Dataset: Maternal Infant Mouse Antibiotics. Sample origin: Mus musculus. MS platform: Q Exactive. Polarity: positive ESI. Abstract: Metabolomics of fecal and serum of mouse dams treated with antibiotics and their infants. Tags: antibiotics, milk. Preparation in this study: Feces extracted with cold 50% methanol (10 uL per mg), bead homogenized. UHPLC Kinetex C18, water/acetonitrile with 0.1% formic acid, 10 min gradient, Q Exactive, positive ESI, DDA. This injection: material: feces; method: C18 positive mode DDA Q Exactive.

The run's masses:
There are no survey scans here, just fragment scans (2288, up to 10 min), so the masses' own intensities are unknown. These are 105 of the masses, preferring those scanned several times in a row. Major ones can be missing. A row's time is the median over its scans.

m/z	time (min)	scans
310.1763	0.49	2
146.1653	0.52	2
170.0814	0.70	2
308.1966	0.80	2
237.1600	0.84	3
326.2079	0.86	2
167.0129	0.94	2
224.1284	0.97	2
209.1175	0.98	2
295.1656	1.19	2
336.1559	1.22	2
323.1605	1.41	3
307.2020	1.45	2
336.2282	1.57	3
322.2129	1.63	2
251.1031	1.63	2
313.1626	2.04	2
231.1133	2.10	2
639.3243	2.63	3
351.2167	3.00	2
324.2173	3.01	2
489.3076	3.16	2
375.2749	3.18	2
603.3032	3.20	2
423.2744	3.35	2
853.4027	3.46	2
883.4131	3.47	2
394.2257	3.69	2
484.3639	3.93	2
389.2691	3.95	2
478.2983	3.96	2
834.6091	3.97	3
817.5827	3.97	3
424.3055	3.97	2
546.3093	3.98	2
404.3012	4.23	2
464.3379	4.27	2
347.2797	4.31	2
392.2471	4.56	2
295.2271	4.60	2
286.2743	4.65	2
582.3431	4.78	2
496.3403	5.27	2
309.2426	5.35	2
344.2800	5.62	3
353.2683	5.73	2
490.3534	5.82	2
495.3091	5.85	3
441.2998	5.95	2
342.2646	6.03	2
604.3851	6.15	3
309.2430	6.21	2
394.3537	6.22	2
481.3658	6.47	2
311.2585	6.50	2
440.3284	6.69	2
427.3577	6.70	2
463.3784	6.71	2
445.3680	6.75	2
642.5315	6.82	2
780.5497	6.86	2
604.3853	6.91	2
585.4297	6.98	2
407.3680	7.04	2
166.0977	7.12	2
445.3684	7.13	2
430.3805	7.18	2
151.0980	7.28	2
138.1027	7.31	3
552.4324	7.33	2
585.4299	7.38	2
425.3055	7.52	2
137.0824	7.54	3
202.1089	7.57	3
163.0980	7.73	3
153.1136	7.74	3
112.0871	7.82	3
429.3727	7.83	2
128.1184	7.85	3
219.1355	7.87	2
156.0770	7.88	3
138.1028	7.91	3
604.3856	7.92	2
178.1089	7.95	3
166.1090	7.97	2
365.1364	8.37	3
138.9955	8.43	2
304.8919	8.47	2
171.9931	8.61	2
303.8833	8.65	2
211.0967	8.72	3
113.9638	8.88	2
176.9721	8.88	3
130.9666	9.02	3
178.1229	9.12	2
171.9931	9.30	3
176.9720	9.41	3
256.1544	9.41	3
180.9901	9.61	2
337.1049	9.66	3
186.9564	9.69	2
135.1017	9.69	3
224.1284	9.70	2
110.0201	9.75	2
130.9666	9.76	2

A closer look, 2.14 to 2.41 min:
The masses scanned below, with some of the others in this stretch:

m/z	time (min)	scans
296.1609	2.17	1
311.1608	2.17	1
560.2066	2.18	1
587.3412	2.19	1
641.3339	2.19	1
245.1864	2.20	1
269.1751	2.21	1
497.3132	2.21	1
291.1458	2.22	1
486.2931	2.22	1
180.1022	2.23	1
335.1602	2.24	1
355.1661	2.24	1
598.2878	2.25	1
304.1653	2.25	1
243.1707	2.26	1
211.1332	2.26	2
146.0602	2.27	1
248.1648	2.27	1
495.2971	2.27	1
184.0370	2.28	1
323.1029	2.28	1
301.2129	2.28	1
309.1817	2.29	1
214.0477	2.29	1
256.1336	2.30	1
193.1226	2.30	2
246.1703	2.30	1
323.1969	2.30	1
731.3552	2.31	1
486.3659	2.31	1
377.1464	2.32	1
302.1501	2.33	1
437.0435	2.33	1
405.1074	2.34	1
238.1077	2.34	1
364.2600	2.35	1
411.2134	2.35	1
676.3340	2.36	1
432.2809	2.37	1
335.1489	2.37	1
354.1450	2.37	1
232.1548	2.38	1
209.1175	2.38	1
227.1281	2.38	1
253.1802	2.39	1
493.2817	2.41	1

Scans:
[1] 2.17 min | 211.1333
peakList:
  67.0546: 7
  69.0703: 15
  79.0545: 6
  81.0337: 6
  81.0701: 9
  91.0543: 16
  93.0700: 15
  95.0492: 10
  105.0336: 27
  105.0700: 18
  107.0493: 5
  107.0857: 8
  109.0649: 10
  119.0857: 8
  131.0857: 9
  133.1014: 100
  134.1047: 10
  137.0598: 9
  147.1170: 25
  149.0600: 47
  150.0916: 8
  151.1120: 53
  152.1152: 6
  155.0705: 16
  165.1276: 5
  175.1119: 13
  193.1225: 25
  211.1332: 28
Tentative: Jasmonic acid (C12H18O3, [M+H]+), CCC=CCC1C(=O)CCC1CC(=O)O, or a close isomer.
Assigned peaks:
m/z 67.0546 C5H7+
m/z 69.0703 C5H9+
m/z 79.0545 C6H7+
m/z 81.0701 C6H9+
m/z 91.0543 C7H7+
m/z 93.0700 C7H9+
m/z 95.0492 C6H7O+
m/z 105.0700 C8H9+
m/z 107.0493 C7H7O+
m/z 107.0857 C8H11+
m/z 109.0649 C7H9O+
m/z 119.0857 C9H11+
m/z 131.0857 C10H11+
m/z 137.0598 C8H9O2+
m/z 147.1170 C11H15+
m/z 151.1120 C10H15O+
m/z 155.0705 C8H11O3+
m/z 165.1276 C11H17O+
m/z 175.1119 C12H15O+
m/z 193.1225 C12H17O2+
m/z 211.1332 C12H19O3+ precursor

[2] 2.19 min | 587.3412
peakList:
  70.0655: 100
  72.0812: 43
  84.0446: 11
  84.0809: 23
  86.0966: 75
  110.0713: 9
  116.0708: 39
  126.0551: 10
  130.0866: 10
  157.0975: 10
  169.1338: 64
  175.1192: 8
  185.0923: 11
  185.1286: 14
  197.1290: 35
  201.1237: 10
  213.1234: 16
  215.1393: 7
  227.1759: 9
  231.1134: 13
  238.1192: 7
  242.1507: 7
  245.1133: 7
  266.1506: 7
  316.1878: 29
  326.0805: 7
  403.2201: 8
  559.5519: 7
Likely formula C26H46N6O9 ([M+H]+, ion C26H47N6O9+). Class: Polypeptides. This scan alone may not settle the call.
Assigned peaks:
m/z 70.0655 C4H8N+
m/z 72.0812 C4H10N+
m/z 84.0446 C4H6NO+
m/z 84.0809 C5H10N+
m/z 86.0966 C5H12N+
m/z 110.0713 C5H8N3+
m/z 116.0708 C5H10NO2+
m/z 126.0551 C6H8NO2+
m/z 130.0866 C6H12NO2+
m/z 157.0975 C7H13N2O2+
m/z 169.1338 C9H17N2O+
m/z 175.1192 C6H15N4O2+
m/z 185.0923 C8H13N2O3+
m/z 185.1286 C9H17N2O2+
m/z 197.1290 C10H17N2O2+
m/z 201.1237 C9H17N2O3+
m/z 213.1234 C10H17N2O3+
m/z 215.1393 C10H19N2O3+
m/z 227.1759 C12H23N2O2+
m/z 231.1134 C13H15N2O2+
m/z 238.1192 C11H16N3O3+
m/z 242.1507 C11H20N3O3+
m/z 245.1133 C10H17N2O5+
m/z 266.1506 C13H20N3O3+
m/z 316.1878 C14H26N3O5+
m/z 403.2201 C17H31N4O7+

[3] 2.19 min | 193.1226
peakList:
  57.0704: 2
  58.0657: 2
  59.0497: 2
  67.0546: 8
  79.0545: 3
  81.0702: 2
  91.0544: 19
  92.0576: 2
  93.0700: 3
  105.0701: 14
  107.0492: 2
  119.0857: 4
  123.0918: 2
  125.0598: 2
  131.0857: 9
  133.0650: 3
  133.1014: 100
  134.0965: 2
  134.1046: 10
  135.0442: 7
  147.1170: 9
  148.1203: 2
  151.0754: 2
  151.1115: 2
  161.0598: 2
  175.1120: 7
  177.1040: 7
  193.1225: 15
Comes out with scan 1, and together they fit one molecule, C12H18O3, as [M+H]+ there and [M+H-H2O]+ here. So this ion is probably C12H17O2+.
Assigned peaks:
m/z 67.0546 C5H7+
m/z 91.0544 C7H7+
m/z 105.0701 C8H9+
m/z 119.0857 C9H11+
m/z 131.0857 C10H11+
m/z 135.0442 C8H7O2+
m/z 147.1170 C11H15+
m/z 175.1120 C12H15O+
m/z 193.1225 C12H17O2+ precursor

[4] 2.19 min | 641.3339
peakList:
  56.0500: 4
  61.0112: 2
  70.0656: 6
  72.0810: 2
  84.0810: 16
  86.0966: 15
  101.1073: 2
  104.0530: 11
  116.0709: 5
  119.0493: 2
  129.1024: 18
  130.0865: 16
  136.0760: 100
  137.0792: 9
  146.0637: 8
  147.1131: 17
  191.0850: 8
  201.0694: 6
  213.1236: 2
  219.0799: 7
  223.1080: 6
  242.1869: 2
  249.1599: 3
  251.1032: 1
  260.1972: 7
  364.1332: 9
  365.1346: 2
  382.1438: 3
Likely formula C29H48N6O8S ([M+H]+, ion C29H49N6O8S+). Class: Polypeptides.
Assigned peaks:
m/z 70.0656 C4H8N+
m/z 84.0810 C5H10N+
m/z 86.0966 C5H12N+
m/z 104.0530 C4H10NS+
m/z 116.0709 C5H10NO2+
m/z 129.1024 C6H13N2O+
m/z 130.0865 C6H12NO2+
m/z 136.0760 C8H10NO+
m/z 146.0637 C6H12NOS+
m/z 147.1131 C6H15N2O2+
m/z 223.1080 C11H15N2O3+
m/z 260.1972 C12H26N3O3+
m/z 364.1332 C17H22N3O4S+

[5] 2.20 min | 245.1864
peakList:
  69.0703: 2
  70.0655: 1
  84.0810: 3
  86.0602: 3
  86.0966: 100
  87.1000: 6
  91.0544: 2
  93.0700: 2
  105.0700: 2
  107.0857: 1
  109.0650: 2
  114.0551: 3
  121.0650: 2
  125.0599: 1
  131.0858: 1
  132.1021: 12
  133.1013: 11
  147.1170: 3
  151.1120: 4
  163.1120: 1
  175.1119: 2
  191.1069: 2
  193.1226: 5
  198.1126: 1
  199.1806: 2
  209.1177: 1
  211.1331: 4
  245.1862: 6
Likely formula C12H24N2O3 ([M+H]+, ion C12H25N2O3+). Class: Carboxylic acids and derivatives.
Structure candidates for C12H24N2O3 [M+H]+, most likely first:
Isoleucylisoleucine, CCC(C)C(N)C(=O)NC(C(=O)O)C(C)CC (0.06)
Leucylleucine, CC(C)CC(N)C(=O)NC(CC(C)C)C(=O)O (0.05)
H-Leu-Ile-OH, CCC(C)C(NC(=O)C(N)CC(C)C)C(=O)O (0.05)
H-Ile-Leu-OH, CCC(C)C(N)C(=O)NC(CC(C)C)C(=O)O (0.04)
not listed (0.80)
Assigned peaks:
m/z 86.0966 C5H12N+
m/z 132.1021 C6H14NO2+
m/z 245.1862 C12H25N2O3+ precursor

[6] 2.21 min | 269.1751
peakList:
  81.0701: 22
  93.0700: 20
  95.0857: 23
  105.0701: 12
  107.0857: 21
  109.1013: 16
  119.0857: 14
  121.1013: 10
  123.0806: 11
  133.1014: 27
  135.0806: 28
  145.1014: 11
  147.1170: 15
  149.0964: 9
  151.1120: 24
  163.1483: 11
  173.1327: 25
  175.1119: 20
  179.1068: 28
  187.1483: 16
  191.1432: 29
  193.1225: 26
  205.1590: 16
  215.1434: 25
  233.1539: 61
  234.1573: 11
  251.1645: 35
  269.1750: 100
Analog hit: Dihydroartemisinin | CC1CCC2C(C)C(O)OC3OC4(C)CCC1C32OO4 | [M+H-H2O]+ | delta +2.0157 | +H2. Ion formula C15H25O4+. Treat the relationship as a lead only.
Assigned peaks:
m/z 81.0701 C6H9+
m/z 93.0700 C7H9+
m/z 95.0857 C7H11+
m/z 105.0701 C8H9+
m/z 107.0857 C8H11+
m/z 109.1013 C8H13+
m/z 119.0857 C9H11+
m/z 123.0806 C8H11O+
m/z 135.0806 C9H11O+
m/z 145.1014 C11H13+
m/z 147.1170 C11H15+
m/z 149.0964 C10H13O+
m/z 151.1120 C10H15O+
m/z 163.1483 C12H19+
m/z 173.1327 C13H17+
m/z 175.1119 C12H15O+
m/z 187.1483 C14H19+
m/z 191.1432 C13H19O+
m/z 193.1225 C12H17O2+
m/z 205.1590 C14H21O+
m/z 215.1434 C15H19O+
m/z 233.1539 C15H21O2+
m/z 251.1645 C15H23O3+
m/z 269.1750 C15H25O4+ precursor

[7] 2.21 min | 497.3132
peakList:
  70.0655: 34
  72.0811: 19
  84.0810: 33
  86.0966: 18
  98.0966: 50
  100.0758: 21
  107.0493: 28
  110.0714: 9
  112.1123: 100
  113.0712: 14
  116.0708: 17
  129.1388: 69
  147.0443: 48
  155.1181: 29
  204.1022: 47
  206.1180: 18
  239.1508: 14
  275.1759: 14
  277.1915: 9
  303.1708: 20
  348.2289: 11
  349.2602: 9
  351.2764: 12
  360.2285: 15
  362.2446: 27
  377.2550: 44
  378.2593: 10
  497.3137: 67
Likely formula C28H40N4O4 ([M+H]+, ion C28H41N4O4+).
Structure candidates for C28H40N4O4 [M+H]+, most likely first:
O=C1CC(c2ccc(O)cc2)NCCCNCCCCN(C(=O)CCc2ccc(O)cc2)CCCN1 (in silico) (0.20)
not listed (0.80)
Assigned peaks:
m/z 70.0655 C4H8N+
m/z 72.0811 C4H10N+
m/z 84.0810 C5H10N+
m/z 86.0966 C5H12N+
m/z 98.0966 C6H12N+
m/z 100.0758 C5H10NO+
m/z 107.0493 C7H7O+
m/z 110.0714 C5H8N3+
m/z 112.1123 C7H14N+
m/z 113.0712 C5H9N2O+
m/z 116.0708 C5H10NO2+
m/z 129.1388 C7H17N2+
m/z 147.0443 C9H7O2+
m/z 155.1181 C8H15N2O+
m/z 204.1022 C12H14NO2+
m/z 206.1180 C12H16NO2+
m/z 239.1508 C11H19N4O2+
m/z 275.1759 C16H23N2O2+
m/z 277.1915 C16H25N2O2+
m/z 303.1708 C17H23N2O3+
m/z 348.2289 C19H30N3O3+
m/z 349.2602 C19H33N4O2+
m/z 351.2764 C19H35N4O2+
m/z 360.2285 C20H30N3O3+
m/z 362.2446 C20H32N3O3+
m/z 377.2550 C20H33N4O3+
m/z 497.3137 C28H41N4O4+ precursor

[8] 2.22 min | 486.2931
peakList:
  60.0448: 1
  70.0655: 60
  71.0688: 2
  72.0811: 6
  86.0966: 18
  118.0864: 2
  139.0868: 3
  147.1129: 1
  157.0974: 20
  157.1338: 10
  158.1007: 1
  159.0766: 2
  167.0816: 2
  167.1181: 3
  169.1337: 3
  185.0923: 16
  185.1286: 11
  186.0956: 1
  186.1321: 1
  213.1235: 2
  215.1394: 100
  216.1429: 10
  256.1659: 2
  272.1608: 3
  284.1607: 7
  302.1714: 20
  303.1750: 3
Likely formula C22H39N5O7 ([M+H]+, ion C22H40N5O7+). Class: Polypeptides.
Structure candidates for C22H39N5O7 [M+H]+, most likely first:
CC(C)CC(NC(=O)C(C)N)C(=O)NC(CO)C(=O)N1CCCC1C(=O)NC(C(=O)O)C(C)C (in silico) (0.06)
CC(C)CC(N)C(=O)NC(C)C(=O)NC(CO)C(=O)N1CCCC1C(=O)NC(C(=O)O)C(C)C (in silico) (0.06)
not listed (0.88)
Assigned peaks:
m/z 70.0655 C4H8N+
m/z 72.0811 C4H10N+
m/z 86.0966 C5H12N+
m/z 157.0974 C7H13N2O2+
m/z 157.1338 C8H17N2O+
m/z 185.0923 C8H13N2O3+
m/z 185.1286 C9H17N2O2+
m/z 215.1394 C10H19N2O3+
m/z 284.1607 C13H22N3O4+
m/z 302.1714 C13H24N3O5+

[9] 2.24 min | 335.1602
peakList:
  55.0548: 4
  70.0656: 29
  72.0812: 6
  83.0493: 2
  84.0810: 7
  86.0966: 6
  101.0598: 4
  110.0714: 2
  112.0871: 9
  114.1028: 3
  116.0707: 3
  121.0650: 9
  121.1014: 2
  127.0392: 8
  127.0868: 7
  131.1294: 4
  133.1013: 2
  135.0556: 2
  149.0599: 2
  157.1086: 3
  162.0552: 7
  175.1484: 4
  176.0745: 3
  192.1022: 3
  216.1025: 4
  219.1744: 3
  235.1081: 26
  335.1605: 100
By mass alone: 157.1086 C6H13N4O+, 131.1294 C5H15N4+, 127.0868 C6H11N2O+, 127.0392 C6H7O3+, 121.0650 C8H9O+, 116.0707 C5H10NO2+, 114.1028 C5H12N3+, 112.0871 C5H10N3+, 110.0714 C5H8N3+, 101.0598 C5H9O2+, 86.0966 C5H12N+, 84.0810 C5H10N+, 83.0493 C5H7O+, 72.0812 C4H10N+, 70.0656 C4H8N+. Often a marker: 86.0966 (leucine or isoleucine immonium), 84.0810 (lysine or pipecolate immonium), 70.0656 (proline immonium); isomers are possible. No formula scored well. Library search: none.

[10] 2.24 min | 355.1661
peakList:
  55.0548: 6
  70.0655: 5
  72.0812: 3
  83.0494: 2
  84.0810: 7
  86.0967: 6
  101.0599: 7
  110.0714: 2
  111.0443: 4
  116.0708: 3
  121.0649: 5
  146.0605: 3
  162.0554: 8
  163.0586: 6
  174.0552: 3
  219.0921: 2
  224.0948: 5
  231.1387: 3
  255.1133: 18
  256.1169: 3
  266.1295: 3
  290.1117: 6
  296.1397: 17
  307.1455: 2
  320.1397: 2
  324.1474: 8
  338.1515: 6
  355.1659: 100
By mass alone: 121.0649 C8H9O+, 116.0708 C5H10NO2+, 111.0443 C6H7O2+, 110.0714 C5H8N3+, 101.0599 C5H9O2+, 86.0967 C5H12N+, 84.0810 C5H10N+, 83.0494 C5H7O+, 72.0812 C4H10N+, 70.0655 C4H8N+. Often a marker: 86.0967 (leucine or isoleucine immonium), 84.0810 (lysine or pipecolate immonium), 70.0655 (proline immonium); isomers are possible. No formula scored well. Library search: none.

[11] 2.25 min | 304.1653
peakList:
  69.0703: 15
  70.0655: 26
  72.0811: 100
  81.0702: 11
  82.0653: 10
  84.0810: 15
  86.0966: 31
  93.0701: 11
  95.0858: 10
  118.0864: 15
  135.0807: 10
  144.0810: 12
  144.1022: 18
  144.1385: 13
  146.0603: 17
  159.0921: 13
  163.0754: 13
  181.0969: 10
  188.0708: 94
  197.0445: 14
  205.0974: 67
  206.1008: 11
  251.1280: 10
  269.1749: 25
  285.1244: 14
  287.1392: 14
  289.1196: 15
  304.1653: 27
Likely Val-trp, CC(C)C(N)C(=O)NC(Cc1c[nH]c2ccccc12)C(=O)O or a close isomer (C16H21N3O3, [M+H]+).
Assigned peaks:
m/z 69.0703 C5H9+
m/z 70.0655 C4H8N+
m/z 72.0811 C4H10N+
m/z 81.0702 C6H9+
m/z 82.0653 C5H8N+
m/z 84.0810 C5H10N+
m/z 86.0966 C5H12N+
m/z 93.0701 C7H9+
m/z 95.0858 C7H11+
m/z 118.0864 C5H12NO2+
m/z 135.0807 C9H11O+
m/z 144.0810 C10H10N+
m/z 144.1022 C7H14NO2+
m/z 144.1385 C8H18NO+
m/z 146.0603 C9H8NO+
m/z 159.0921 C10H11N2+
m/z 163.0754 C10H11O2+
m/z 181.0969 C9H13N2O2+
m/z 188.0708 C11H10NO2+
m/z 205.0974 C11H13N2O2+
m/z 287.1392 C16H19N2O3+
m/z 304.1653 C16H22N3O3+ precursor

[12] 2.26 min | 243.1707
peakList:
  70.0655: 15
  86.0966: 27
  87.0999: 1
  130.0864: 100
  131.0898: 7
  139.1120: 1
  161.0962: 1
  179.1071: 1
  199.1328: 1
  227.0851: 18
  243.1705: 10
Likely formula C12H22N2O3 ([M+H]+, ion C12H23N2O3+).
Assigned peaks:
m/z 70.0655 C4H8N+
m/z 86.0966 C5H12N+
m/z 130.0864 C6H12NO2+
m/z 243.1705 C12H23N2O3+ precursor

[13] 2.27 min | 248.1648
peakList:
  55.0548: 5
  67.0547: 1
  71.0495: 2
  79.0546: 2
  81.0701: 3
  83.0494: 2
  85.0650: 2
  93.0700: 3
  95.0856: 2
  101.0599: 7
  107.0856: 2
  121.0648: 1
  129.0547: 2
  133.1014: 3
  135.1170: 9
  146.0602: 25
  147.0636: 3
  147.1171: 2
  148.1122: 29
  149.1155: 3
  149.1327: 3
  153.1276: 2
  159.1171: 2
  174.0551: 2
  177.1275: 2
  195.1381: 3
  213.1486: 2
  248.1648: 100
The ion is C15H22NO2+.
Structure candidates for C15H21NO2 [M+H]+, most likely first:
[2-(methylamino)-1-phenylpropyl] 2-methylbut-2-enoate, CC=C(C)C(=O)OC(c1ccccc1)C(C)NC (0.25)
not listed (0.75)
Assigned peaks:
m/z 55.0548 C4H7+
m/z 67.0547 C5H7+
m/z 71.0495 C4H7O+
m/z 79.0546 C6H7+
m/z 81.0701 C6H9+
m/z 83.0494 C5H7O+
m/z 85.0650 C5H9O+
m/z 93.0700 C7H9+
m/z 95.0856 C7H11+
m/z 101.0599 C5H9O2+
m/z 107.0856 C8H11+
m/z 121.0648 C8H9O+
m/z 146.0602 C9H8NO+
m/z 147.1171 C11H15+
m/z 148.1122 C10H14N+
m/z 149.1327 C11H17+
m/z 153.1276 C10H17O+
m/z 159.1171 C12H15+
m/z 177.1275 C12H17O+
m/z 195.1381 C12H19O2+
m/z 248.1648 C15H22NO2+ precursor

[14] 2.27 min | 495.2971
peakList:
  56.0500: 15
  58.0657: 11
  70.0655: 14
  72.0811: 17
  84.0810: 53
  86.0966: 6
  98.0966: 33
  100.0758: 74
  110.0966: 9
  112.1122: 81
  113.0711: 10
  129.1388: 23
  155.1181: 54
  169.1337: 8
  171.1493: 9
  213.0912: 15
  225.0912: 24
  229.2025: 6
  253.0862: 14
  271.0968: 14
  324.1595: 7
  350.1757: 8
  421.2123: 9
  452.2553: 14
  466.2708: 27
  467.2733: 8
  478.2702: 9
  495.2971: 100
Likely formula C28H38N4O4 ([M+H]+, ion C28H39N4O4+). Class: Macrolactams.
Structure candidates for C28H38N4O4 [M+H]+, most likely first:
O=C1CC2NCCCNCCCCN(CCCN1)C(=O)CCc1ccc(O)c(c1)Oc1ccc2cc1 (in silico) (0.17)
O=C1CC2NCCCNCCCCN(CCCN1)C(=O)C(Cc1ccc(O)cc1)c1cc2ccc1O (in silico) (0.03)
not listed (0.80)
Assigned peaks:
m/z 56.0500 C3H6N+
m/z 58.0657 C3H8N+
m/z 70.0655 C4H8N+
m/z 72.0811 C4H10N+
m/z 84.0810 C5H10N+
m/z 86.0966 C5H12N+
m/z 98.0966 C6H12N+
m/z 100.0758 C5H10NO+
m/z 110.0966 C7H12N+
m/z 112.1122 C7H14N+
m/z 113.0711 C5H9N2O+
m/z 129.1388 C7H17N2+
m/z 155.1181 C8H15N2O+
m/z 169.1337 C9H17N2O+
m/z 171.1493 C9H19N2O+
m/z 213.0912 C14H13O2+
m/z 225.0912 C15H13O2+
m/z 229.2025 C11H25N4O+
m/z 253.0862 C16H13O3+
m/z 271.0968 C16H15O4+
m/z 324.1595 C20H22NO3+
m/z 350.1757 C22H24NO3+
m/z 421.2123 C25H29N2O4+
m/z 452.2553 C26H34N3O4+
m/z 466.2708 C27H36N3O4+
m/z 478.2702 C28H36N3O4+
m/z 495.2971 C28H39N4O4+ precursor

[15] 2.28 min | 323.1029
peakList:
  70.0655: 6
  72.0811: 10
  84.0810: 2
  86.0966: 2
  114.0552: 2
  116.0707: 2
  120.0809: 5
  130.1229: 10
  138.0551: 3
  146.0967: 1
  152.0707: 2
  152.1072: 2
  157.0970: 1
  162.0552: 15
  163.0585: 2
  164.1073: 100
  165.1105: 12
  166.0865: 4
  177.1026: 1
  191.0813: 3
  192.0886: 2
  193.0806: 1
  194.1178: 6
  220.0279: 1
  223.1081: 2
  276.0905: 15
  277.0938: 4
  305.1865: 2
Ion C18H15N2O4+; neutral C18H14N2O4, RDBE 13; structure open.
Assigned peaks:
m/z 70.0655 C4H8N+
m/z 120.0809 C8H10N+
m/z 162.0552 C9H8NO2+
m/z 276.0905 C17H12N2O2+•

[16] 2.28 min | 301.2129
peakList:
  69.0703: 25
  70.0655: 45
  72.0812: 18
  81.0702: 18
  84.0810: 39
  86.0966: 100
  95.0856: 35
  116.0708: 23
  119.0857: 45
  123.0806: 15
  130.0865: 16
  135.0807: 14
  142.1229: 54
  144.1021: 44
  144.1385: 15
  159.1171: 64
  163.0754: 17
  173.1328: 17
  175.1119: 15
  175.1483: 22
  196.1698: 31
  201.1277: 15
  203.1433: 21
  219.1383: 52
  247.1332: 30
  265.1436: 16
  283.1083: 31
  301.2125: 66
Likely formula C15H28N2O4 ([M+H]+, ion C15H29N2O4+). Class: Carboxylic acids and derivatives. This scan alone may not settle the call.
Structure candidates for C15H28N2O4 [M+H]+, most likely first:
CCCCCCC(=O)NCCCCC(NC(C)=O)C(=O)O (in silico) (0.13)
CC(=O)CCCCCNCCCCC(NC(C)=O)C(=O)O (in silico) (0.03)
not listed (0.84)
Assigned peaks:
m/z 69.0703 C5H9+
m/z 70.0655 C4H8N+
m/z 72.0812 C4H10N+
m/z 81.0702 C6H9+
m/z 84.0810 C5H10N+
m/z 86.0966 C5H12N+
m/z 95.0856 C7H11+
m/z 116.0708 C5H10NO2+
m/z 119.0857 C9H11+
m/z 123.0806 C8H11O+
m/z 130.0865 C6H12NO2+
m/z 135.0807 C9H11O+
m/z 142.1229 C8H16NO+
m/z 144.1021 C7H14NO2+
m/z 144.1385 C8H18NO+
m/z 159.1171 C12H15+
m/z 163.0754 C10H11O2+
m/z 173.1328 C13H17+
m/z 175.1119 C12H15O+
m/z 175.1483 C13H19+
m/z 196.1698 C12H22NO+
m/z 201.1277 C14H17O+
m/z 203.1433 C14H19O+
m/z 219.1383 C14H19O2+
m/z 301.2125 C15H29N2O4+ precursor

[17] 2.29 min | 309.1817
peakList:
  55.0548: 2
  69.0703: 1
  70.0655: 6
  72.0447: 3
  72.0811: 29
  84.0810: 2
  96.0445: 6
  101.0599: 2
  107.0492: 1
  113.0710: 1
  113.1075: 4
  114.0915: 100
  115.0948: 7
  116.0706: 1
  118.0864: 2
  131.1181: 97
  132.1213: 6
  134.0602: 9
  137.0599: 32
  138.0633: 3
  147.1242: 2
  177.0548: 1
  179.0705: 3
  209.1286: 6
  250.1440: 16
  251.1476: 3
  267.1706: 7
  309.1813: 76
Likely formula C16H24N2O4 ([M+H]+, ion C16H25N2O4+).
Structure candidates for C16H24N2O4 [M+H]+, most likely first:
COc1cc(CCC(=O)NCCCCNC(C)=O)ccc1O (in silico) (0.22)
not listed (0.78)
Assigned peaks:
m/z 70.0655 C4H8N+
m/z 72.0811 C4H10N+
m/z 96.0445 C5H6NO+
m/z 113.1075 C6H13N2+
m/z 114.0915 C6H12NO+
m/z 131.1181 C6H15N2O+
m/z 134.0602 C8H8NO+
m/z 137.0599 C8H9O2+
m/z 209.1286 C11H17N2O2+
m/z 250.1440 C14H20NO3+
m/z 267.1706 C14H23N2O3+
m/z 309.1813 C16H25N2O4+ precursor

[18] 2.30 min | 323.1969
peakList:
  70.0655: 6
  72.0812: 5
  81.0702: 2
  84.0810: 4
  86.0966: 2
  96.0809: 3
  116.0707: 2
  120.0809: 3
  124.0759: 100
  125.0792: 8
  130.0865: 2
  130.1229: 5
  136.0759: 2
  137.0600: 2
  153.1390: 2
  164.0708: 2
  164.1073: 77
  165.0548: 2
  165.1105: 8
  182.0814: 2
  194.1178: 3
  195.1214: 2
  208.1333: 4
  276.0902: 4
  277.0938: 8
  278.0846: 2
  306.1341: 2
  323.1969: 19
Likely formula C17H26N2O4 ([M+H]+, ion C17H27N2O4+).
Assigned peaks:
m/z 70.0655 C4H8N+
m/z 72.0812 C4H10N+
m/z 124.0759 C7H10NO+
m/z 130.1229 C7H16NO+
m/z 164.1073 C10H14NO+
m/z 208.1333 C12H18NO2+
m/z 323.1969 C17H27N2O4+ precursor

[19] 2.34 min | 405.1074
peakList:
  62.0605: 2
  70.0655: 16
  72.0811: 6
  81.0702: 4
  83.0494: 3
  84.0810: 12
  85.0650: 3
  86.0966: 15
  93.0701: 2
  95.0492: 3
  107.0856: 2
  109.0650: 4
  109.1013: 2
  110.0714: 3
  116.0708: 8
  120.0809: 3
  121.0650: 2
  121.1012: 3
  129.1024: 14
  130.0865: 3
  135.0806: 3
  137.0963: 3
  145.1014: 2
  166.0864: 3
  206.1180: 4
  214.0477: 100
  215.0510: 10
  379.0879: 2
Tentative composition C20H18N2NaO6+.
Assigned peaks:
m/z 70.0655 C4H8N+
m/z 72.0811 C4H10N+
m/z 81.0702 C6H9+
m/z 84.0810 C5H10N+
m/z 116.0708 C5H10NO2+
m/z 214.0477 C10H9NNaO3+

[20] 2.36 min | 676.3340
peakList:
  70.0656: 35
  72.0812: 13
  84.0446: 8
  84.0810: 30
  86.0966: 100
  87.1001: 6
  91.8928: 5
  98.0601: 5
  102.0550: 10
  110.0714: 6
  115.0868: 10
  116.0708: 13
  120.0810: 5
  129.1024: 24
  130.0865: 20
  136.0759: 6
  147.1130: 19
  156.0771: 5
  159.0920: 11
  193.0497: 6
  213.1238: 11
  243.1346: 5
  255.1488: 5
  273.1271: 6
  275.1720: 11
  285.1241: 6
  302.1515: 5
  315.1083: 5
Tentative composition C28H50N7O10S+.
Structure candidates for C28H49N7O10S [M+H]+, most likely first:
CSCCC(NC=O)C(=O)NC(CC(C)C)C(=O)NC(CCC(=O)O)C(=O)NCC(=O)NC(C)C(=O)NC(CCCCN)C(=O)O (in silico) (0.12)
not listed (0.88)
Assigned peaks:
m/z 70.0656 C4H8N+
m/z 72.0812 C4H10N+
m/z 84.0446 C4H6NO+
m/z 84.0810 C5H10N+
m/z 86.0966 C5H12N+
m/z 98.0601 C5H8NO+
m/z 102.0550 C4H8NO2+
m/z 110.0714 C5H8N3+
m/z 115.0868 C5H11N2O+
m/z 116.0708 C5H10NO2+
m/z 120.0810 C8H10N+
m/z 129.1024 C6H13N2O+
m/z 130.0865 C6H12NO2+
m/z 136.0759 C8H10NO+
m/z 147.1130 C6H15N2O2+
m/z 156.0771 C6H10N3O2+
m/z 159.0920 C10H11N2+
m/z 213.1238 C10H17N2O3+
m/z 275.1720 C11H23N4O4+
m/z 285.1241 C16H17N2O3+

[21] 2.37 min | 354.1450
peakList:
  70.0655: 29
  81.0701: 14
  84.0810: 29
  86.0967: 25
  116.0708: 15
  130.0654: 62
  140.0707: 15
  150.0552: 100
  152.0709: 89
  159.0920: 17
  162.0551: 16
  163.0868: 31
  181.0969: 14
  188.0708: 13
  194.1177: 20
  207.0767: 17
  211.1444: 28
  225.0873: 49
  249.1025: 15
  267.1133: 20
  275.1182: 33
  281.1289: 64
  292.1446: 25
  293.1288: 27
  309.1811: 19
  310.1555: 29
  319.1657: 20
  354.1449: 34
Tentatively Cc1ncc(CO)c(C2NC(C(=O)O)Cc3c2[nH]c2ccccc32)c1O (C19H19N3O4, [M+H]+).
Structure candidates for C19H19N3O4 [M+H]+, most likely first:
Cc1ncc(CO)c(C2NC(C(=O)O)Cc3c2[nH]c2ccccc32)c1O (0.51)
not listed (0.49)
Assigned peaks:
m/z 70.0655 C4H8N+
m/z 81.0701 C6H9+
m/z 84.0810 C5H10N+
m/z 86.0967 C5H12N+
m/z 116.0708 C5H10NO2+
m/z 130.0654 C9H8N+
m/z 140.0707 C7H10NO2+
m/z 150.0552 C8H8NO2+
m/z 152.0709 C8H10NO2+
m/z 159.0920 C10H11N2+
m/z 162.0551 C9H8NO2+
m/z 163.0868 C9H11N2O+
m/z 181.0969 C9H13N2O2+
m/z 188.0708 C11H10NO2+
m/z 194.1177 C11H16NO2+
m/z 207.0767 C10H11N2O3+
m/z 225.0873 C10H13N2O4+
m/z 249.1025 C16H13N2O+
m/z 267.1133 C16H15N2O2+
m/z 275.1182 C18H15N2O+
m/z 281.1289 C17H17N2O2+
m/z 292.1446 C18H18N3O+
m/z 293.1288 C18H17N2O2+
m/z 310.1555 C18H20N3O2+
m/z 354.1449 C19H20N3O4+ precursor

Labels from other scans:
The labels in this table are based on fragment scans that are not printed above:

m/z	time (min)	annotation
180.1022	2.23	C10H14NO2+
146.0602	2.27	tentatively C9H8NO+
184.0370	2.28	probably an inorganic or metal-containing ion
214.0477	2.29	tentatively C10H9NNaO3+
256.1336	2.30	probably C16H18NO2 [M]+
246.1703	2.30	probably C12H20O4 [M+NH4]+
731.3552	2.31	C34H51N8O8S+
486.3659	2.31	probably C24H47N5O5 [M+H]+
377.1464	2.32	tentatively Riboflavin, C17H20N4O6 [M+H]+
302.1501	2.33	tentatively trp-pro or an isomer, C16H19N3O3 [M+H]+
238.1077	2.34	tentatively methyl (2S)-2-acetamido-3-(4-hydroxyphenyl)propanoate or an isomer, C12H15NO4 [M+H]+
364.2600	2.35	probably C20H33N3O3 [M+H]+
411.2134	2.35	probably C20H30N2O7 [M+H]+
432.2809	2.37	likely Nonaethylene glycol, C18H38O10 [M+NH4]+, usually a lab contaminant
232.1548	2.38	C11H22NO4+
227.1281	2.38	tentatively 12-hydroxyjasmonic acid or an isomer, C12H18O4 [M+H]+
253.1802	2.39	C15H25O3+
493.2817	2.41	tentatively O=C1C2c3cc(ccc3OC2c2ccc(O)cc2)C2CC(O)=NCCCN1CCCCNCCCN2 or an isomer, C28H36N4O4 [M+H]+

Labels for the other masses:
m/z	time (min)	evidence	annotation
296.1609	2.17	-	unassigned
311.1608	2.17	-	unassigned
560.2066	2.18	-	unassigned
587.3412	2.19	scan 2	probably C26H46N6O9 [M+H]+
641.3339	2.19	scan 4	probably C29H48N6O8S [M+H]+
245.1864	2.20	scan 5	probably C12H24N2O3 [M+H]+
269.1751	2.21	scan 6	C15H25O4+
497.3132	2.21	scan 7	probably C28H40N4O4 [M+H]+
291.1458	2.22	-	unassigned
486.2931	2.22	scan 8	probably C22H39N5O7 [M+H]+
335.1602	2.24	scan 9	unassigned
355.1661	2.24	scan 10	unassigned
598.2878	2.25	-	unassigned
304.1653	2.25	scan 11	likely Val-trp or an isomer, C16H21N3O3 [M+H]+
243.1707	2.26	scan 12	probably C12H22N2O3 [M+H]+
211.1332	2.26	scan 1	tentatively Jasmonic acid or an isomer, C12H18O3 [M+H]+
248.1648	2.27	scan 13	C15H22NO2+
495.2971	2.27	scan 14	probably C28H38N4O4 [M+H]+
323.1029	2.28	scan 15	C18H15N2O4+
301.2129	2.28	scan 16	probably C15H28N2O4 [M+H]+
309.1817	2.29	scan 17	probably C16H24N2O4 [M+H]+
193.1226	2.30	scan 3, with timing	probably [M+H-H2O]+ of the molecule that gives 211.1332 (tentatively Jasmonic acid or an isomer)
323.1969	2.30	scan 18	probably C17H26N2O4 [M+H]+
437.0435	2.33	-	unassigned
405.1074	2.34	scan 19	tentatively C20H18N2NaO6+
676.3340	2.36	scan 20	tentatively C28H50N7O10S+
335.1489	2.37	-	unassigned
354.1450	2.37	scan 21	tentatively Cc1ncc(CO)c(C2NC(C(=O)O)Cc3c2[nH]c2ccccc32)c1O, C19H19N3O4 [M+H]+
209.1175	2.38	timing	probably [M+H-H2O]+ of the molecule that gives 227.1281 (tentatively 12-hydroxyjasmonic acid or an isomer)

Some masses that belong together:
- At 2.26 min, 2 masses probably come from one molecule, tentatively Jasmonic acid or an isomer (C12H18O3): 211.1332 [M+H]+ and 193.1226 [M+H-H2O]+.
- At 2.38 min, 2 masses probably come from one molecule, tentatively 12-hydroxyjasmonic acid or an isomer (C12H18O4): 227.1281 [M+H]+ and 209.1175 [M+H-H2O]+.